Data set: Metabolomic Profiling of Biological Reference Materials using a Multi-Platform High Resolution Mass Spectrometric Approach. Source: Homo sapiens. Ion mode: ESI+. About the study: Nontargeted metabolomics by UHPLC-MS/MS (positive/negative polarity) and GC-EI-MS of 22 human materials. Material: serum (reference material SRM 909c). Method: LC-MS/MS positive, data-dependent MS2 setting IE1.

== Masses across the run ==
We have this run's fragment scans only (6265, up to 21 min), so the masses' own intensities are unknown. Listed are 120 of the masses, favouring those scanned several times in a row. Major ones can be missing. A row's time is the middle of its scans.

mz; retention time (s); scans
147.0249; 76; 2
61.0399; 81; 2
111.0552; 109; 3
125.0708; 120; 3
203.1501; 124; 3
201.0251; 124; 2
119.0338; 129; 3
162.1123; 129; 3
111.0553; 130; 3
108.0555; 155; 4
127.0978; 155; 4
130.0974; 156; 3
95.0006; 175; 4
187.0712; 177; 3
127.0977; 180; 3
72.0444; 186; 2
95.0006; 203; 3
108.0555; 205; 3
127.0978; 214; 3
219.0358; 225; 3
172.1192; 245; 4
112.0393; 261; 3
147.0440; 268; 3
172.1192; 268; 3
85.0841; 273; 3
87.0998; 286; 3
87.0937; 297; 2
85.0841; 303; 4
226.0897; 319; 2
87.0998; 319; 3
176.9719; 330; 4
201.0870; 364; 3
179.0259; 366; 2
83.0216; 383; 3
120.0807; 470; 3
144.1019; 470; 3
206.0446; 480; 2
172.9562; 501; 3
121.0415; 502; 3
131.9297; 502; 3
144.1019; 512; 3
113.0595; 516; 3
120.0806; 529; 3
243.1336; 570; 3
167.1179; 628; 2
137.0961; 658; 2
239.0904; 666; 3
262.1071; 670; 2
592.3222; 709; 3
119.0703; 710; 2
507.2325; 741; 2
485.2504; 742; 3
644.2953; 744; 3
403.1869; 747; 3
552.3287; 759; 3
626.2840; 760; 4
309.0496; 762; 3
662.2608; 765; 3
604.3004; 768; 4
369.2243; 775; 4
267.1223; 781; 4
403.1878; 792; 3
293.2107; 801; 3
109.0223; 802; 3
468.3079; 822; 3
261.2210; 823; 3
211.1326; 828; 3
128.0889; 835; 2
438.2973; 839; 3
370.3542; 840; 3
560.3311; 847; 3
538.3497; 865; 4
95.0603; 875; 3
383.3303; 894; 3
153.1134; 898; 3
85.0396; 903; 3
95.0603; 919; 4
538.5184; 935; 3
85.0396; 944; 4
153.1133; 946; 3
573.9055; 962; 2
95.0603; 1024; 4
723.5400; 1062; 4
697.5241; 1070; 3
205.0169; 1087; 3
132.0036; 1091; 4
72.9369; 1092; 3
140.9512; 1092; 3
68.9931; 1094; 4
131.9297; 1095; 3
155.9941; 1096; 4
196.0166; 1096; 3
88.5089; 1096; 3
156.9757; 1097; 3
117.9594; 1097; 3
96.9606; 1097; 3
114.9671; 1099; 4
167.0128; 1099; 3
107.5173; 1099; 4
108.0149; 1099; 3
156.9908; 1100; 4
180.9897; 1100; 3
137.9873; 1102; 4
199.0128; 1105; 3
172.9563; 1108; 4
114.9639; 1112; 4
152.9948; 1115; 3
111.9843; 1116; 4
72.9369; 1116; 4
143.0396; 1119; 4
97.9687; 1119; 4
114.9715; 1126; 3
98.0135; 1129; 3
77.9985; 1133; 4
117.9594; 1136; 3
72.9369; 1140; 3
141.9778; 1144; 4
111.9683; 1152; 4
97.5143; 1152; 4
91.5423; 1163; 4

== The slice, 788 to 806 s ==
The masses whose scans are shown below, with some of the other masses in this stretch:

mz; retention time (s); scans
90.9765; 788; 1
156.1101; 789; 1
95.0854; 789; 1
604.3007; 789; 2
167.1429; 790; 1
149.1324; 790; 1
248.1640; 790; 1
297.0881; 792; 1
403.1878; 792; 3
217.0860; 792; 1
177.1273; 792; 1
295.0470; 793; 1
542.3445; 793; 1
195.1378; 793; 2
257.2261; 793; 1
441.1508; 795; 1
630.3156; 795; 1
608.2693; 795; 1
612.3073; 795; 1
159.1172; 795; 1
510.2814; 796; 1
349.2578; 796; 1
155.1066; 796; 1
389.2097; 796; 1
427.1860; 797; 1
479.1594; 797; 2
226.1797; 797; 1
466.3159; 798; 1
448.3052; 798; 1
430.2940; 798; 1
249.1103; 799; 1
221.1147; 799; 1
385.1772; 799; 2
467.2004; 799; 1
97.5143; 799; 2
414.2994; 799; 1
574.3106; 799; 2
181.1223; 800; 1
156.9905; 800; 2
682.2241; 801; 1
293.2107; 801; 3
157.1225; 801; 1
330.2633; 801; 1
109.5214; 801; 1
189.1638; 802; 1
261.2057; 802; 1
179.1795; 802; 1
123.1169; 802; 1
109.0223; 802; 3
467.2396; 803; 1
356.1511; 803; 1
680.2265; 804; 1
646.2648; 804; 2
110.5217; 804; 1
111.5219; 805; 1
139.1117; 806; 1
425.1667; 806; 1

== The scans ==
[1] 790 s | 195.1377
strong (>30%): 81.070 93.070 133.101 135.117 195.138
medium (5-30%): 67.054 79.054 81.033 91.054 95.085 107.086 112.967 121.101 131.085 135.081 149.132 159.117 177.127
Composition C12H19O2+; not identified further. Confidence 1.00.

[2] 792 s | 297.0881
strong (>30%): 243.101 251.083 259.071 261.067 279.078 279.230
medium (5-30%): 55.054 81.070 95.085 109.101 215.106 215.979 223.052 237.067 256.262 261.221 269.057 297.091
Composition C15H18ClO4+; not identified further. Confidence 0.98.

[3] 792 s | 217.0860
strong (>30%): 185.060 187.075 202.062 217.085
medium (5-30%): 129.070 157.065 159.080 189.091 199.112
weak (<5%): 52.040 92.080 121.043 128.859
Fragment formulas: 187.075 C12H11O2+, 185.060 C12H9O2+, 159.080 C11H11O+, 157.065 C11H9O+. Composition C13H13O3+; not identified further. Confidence 1.00.

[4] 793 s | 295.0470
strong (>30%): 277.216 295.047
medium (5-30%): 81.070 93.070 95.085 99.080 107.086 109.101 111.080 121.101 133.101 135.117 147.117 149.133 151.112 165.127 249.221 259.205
Fragments with one fitting formula: 111.080 C7H11O+, 109.101 C8H13+, 95.085 C7H11+, 93.070 C7H9+, 81.070 C6H9+. Formula: undetermined. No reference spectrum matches.

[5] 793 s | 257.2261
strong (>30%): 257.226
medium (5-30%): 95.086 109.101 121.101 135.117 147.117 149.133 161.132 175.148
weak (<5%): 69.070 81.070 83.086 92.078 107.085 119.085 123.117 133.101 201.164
Composition C19H29+; not identified further. Confidence 1.00. Likely class: Steroids and steroid derivatives.

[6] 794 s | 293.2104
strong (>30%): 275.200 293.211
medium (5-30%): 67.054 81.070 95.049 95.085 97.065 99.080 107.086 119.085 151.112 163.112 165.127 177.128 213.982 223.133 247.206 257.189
Peaks explained: 275.200 C18H27O2+, 257.189 C18H25O+, 163.112 C11H15O+, 151.112 C10H15O+. Composition C18H29O3+; not identified further. Confidence 1.00.

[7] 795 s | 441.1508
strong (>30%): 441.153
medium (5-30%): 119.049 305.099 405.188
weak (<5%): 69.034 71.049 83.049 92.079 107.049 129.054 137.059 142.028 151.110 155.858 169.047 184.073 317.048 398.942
Fragments: 305.099 C14H18NaO6+, 169.047 C6H10NaO4+, 137.059 C8H9O2+, 119.049 C8H7O+. Ion C22H26NaO8+, likely [M+Na]+ of C22H26O8; structure open. Confidence 0.93. Likely class: Benzene and substituted derivatives.

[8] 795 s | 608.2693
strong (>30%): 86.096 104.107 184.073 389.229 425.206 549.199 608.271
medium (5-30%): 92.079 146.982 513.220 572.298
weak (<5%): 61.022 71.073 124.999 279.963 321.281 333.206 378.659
Fragments with one fitting formula: 104.107 C5H14NO+, 86.096 C5H12N+. Commonly read as 104.107 (choline), though other structures fit. Formula: undetermined. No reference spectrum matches.

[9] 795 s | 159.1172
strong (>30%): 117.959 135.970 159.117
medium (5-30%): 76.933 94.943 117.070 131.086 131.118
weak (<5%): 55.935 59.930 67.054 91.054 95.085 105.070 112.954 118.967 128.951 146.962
Losses from the precursor: C2H4 to 131.086. Composition C12H15+; not identified further. This scan alone may not settle the call. Much of the strong signal is not assigned to this ion.

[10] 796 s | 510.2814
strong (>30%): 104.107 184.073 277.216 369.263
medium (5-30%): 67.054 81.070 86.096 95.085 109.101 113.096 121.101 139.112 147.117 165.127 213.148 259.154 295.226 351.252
Losses from the precursor: C2H8NO4P to 369.263. Tentative composition C23H45NO9P+. This ion alone may not settle the call. Confidence 0.80.

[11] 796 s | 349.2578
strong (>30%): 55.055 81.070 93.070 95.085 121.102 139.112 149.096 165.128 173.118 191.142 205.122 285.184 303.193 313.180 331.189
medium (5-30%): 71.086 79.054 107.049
Fragments with one fitting formula: 149.096 C10H13O+, 139.112 C9H15O+, 95.085 C7H11+, 93.070 C7H9+, 81.070 C6H9+. Formula: undetermined. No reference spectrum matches.

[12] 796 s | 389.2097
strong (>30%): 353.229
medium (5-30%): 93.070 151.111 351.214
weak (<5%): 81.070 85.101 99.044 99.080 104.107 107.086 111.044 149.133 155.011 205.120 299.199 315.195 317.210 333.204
Fragments with one fitting formula: 151.111 C10H15O+, 93.070 C7H9+. Formula: undetermined. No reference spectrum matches.

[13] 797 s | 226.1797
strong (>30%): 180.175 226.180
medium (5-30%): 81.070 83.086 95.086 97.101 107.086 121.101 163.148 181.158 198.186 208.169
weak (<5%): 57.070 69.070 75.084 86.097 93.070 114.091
Fragment formulas: 198.186 C12H24NO+, 180.175 C12H22N+, 163.148 C12H19+. Composition C13H24NO2+; not identified further. Confidence 1.00.

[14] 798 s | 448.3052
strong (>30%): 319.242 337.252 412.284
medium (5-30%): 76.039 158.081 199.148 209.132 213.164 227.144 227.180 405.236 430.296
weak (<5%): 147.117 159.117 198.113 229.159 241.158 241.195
Neutral losses: H4O2 (two waters) to 412.284. Putatively glycocholic acid (C26H43NO6, [M+H-H2O]+): CC(CCC(=O)NCC(=O)O)C1CCC2C3C(O)CC4CC(O)CCC4(C)C3CC(O)C12C. Class: Lipids and lipid-like molecules / Steroids and steroid derivatives.

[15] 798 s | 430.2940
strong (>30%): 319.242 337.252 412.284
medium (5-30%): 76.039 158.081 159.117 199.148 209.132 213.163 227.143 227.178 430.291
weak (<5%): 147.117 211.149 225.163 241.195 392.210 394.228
Appears at about the same time as scan 14, and together they fit one molecule, C26H43NO6, as [M+H-H2O]+ there and [M+H-2H2O]+ here. So this ion is probably C26H40NO4+.

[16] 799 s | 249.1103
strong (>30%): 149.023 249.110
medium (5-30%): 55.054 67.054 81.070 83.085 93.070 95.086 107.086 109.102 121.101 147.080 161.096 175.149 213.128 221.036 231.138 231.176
Fragments with one fitting formula: 121.101 C9H13+, 95.086 C7H11+, 93.070 C7H9+, 83.085 C6H11+, 55.054 C4H7+. Formula: undetermined. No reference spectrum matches.

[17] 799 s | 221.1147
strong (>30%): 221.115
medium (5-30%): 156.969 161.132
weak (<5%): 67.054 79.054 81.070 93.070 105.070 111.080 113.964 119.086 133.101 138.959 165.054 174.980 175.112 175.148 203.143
Tentative composition C11H18NaO3+. This scan alone may not settle the call.

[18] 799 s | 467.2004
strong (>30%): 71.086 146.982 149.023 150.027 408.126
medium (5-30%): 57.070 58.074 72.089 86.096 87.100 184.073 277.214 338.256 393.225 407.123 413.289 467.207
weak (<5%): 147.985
Losses from the precursor: C3H9N to 408.126. Fragments with one fitting formula: 86.096 C5H12N+, 71.086 C5H11+, 57.070 C4H9+. Formula: undetermined. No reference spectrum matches.

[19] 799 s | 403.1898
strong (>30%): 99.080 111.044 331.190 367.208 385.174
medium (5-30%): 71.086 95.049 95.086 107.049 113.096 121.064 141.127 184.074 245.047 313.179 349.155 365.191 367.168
Losses from the precursor: 2 H2O to 367.168. Fragments with one fitting formula: 121.064 C8H9O+, 111.044 C6H7O2+, 107.049 C7H7O+, 99.080 C6H11O+, 71.086 C5H11+. Formula: undetermined. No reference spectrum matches.

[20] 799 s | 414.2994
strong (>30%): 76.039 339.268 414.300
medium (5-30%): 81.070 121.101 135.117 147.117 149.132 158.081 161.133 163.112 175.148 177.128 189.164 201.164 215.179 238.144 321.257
Fragments: 339.268 C24H35O+, 321.257 C24H33+, 215.179 C16H23+, 76.039 C2H6NO2+. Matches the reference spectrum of Glycoursodeoxycholic acid. Formula C26H43NO5, ion [M+H-2H2O]+, structure CC(CCC(=O)NCC(=O)O)C1CCC2C3C(O)CC4CC(O)CCC4(C)C3CCC12C. (Lipids and lipid-like molecules / Steroids and steroid derivatives)

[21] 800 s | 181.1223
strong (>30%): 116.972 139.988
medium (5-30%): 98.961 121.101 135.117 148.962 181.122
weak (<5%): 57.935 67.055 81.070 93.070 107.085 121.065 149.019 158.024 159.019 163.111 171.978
Composition C11H17O2+; not identified further. This scan alone may not settle the call. Much of the strong signal is not assigned to this ion.

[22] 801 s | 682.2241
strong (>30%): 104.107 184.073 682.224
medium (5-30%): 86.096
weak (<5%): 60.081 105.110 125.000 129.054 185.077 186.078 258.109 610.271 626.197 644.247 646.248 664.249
Fragments with one fitting formula: 104.107 C5H14NO+, 86.096 C5H12N+. Commonly read as 104.107 (choline), though other structures fit. Formula: undetermined. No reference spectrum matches.

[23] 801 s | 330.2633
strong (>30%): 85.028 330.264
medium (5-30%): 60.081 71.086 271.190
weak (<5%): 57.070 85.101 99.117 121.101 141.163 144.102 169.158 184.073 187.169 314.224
Fragments: 271.190 C15H27O4+, 85.028 C4H5O2+, 71.086 C5H11+, 60.081 C3H10N+. acylcarnitine; CAR 11:0; C18H35NO4; [M+H]+.

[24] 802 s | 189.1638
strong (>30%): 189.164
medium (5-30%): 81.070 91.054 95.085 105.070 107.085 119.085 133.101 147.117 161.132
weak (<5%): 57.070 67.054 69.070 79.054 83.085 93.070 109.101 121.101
Assigned ions: 147.117 C11H15+, 133.101 C10H13+. Composition C14H21+; not identified further. Confidence 1.00.

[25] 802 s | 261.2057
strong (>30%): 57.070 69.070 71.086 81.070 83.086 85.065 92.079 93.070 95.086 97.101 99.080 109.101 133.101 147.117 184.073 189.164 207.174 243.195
Assigned product ions: 189.164 C14H21+, 95.086 C7H11+. Formula only (level 4): C14H28O4, [M+H]+.

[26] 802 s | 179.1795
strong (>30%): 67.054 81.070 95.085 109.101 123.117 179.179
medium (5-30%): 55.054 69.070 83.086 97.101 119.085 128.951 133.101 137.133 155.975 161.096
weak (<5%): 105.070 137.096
Composition C13H23+; not identified further. Confidence 1.00.

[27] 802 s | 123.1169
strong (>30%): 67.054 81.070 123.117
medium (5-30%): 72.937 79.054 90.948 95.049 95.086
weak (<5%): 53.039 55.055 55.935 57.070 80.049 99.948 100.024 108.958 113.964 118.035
Composition C9H15+; not identified further. Confidence 1.00.

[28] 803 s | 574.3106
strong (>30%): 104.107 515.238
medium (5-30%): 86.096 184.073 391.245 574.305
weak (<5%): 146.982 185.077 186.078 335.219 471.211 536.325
Losses from the precursor: C3H9N to 515.238. Assigned product ions: 515.238 C23H41NaO9P+, 391.245 C21H36NaO5+, 104.107 C5H14NO+, 86.096 C5H12N+. A weak lead: LPC 18:2;O2, C26H50NO9P, [M+Na]+. Confidence 0.79.

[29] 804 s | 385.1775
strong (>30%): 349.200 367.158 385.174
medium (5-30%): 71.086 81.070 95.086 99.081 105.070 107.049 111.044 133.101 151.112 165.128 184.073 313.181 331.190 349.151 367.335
Losses from the precursor: HCl to 349.200. Fragments with one fitting formula: 151.112 C10H15O+, 111.044 C6H7O2+, 107.049 C7H7O+, 95.086 C7H11+, 71.086 C5H11+. Formula: undetermined. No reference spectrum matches.

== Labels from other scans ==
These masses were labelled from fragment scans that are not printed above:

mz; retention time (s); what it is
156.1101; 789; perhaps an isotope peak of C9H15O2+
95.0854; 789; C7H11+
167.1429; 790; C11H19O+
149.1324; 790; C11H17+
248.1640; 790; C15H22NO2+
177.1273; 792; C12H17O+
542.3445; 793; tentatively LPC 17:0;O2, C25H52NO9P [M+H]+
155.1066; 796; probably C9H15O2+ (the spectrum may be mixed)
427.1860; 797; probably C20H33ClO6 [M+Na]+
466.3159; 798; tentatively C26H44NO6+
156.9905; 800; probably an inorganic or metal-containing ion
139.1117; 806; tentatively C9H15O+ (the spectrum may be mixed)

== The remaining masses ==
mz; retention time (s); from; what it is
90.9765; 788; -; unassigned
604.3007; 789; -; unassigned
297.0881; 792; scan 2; C15H18ClO4+
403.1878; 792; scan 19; unassigned
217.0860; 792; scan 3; C13H13O3+
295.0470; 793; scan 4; unassigned
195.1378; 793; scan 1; C12H19O2+
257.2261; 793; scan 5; C19H29+
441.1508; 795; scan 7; probably C22H26O8 [M+Na]+
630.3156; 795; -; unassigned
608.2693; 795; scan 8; unassigned
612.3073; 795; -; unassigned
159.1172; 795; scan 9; probably C12H15+ (the spectrum may be mixed)
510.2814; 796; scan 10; tentatively C23H45NO9P+
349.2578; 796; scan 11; unassigned
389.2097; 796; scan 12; unassigned
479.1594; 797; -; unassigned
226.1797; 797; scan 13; C13H24NO2+
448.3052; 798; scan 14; putatively glycocholic acid, C26H43NO6 [M+H-H2O]+
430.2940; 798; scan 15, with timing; probably [M+H-2H2O]+ of the molecule that gives 448.3052 (putatively glycocholic acid)
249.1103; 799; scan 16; unassigned
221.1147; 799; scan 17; tentatively C11H18NaO3+
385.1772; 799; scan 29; unassigned
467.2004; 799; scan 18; unassigned
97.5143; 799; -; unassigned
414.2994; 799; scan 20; putatively Glycoursodeoxycholic acid, C26H43NO5 [M+H-2H2O]+
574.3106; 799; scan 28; tentatively LPC 18:2;O2, C26H50NO9P [M+Na]+
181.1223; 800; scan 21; probably C11H17O2+ (the spectrum may be mixed)
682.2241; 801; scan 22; unassigned
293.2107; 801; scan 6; C18H29O3+
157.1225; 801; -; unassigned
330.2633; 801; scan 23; CAR 11:0, C18H35NO4 [M+H]+
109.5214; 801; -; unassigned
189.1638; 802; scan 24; C14H21+
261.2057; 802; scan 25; probably C14H28O4 [M+H]+
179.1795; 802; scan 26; C13H23+
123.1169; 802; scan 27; C9H15+
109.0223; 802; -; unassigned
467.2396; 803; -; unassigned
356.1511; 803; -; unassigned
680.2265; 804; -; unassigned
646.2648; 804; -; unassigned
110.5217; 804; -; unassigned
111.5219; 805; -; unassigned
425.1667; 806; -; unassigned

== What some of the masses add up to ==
- At 798 s, 2 masses probably come from one molecule, putatively glycocholic acid (C26H43NO6): 448.3052 [M+H-H2O]+ and 430.2940 [M+H-2H2O]+.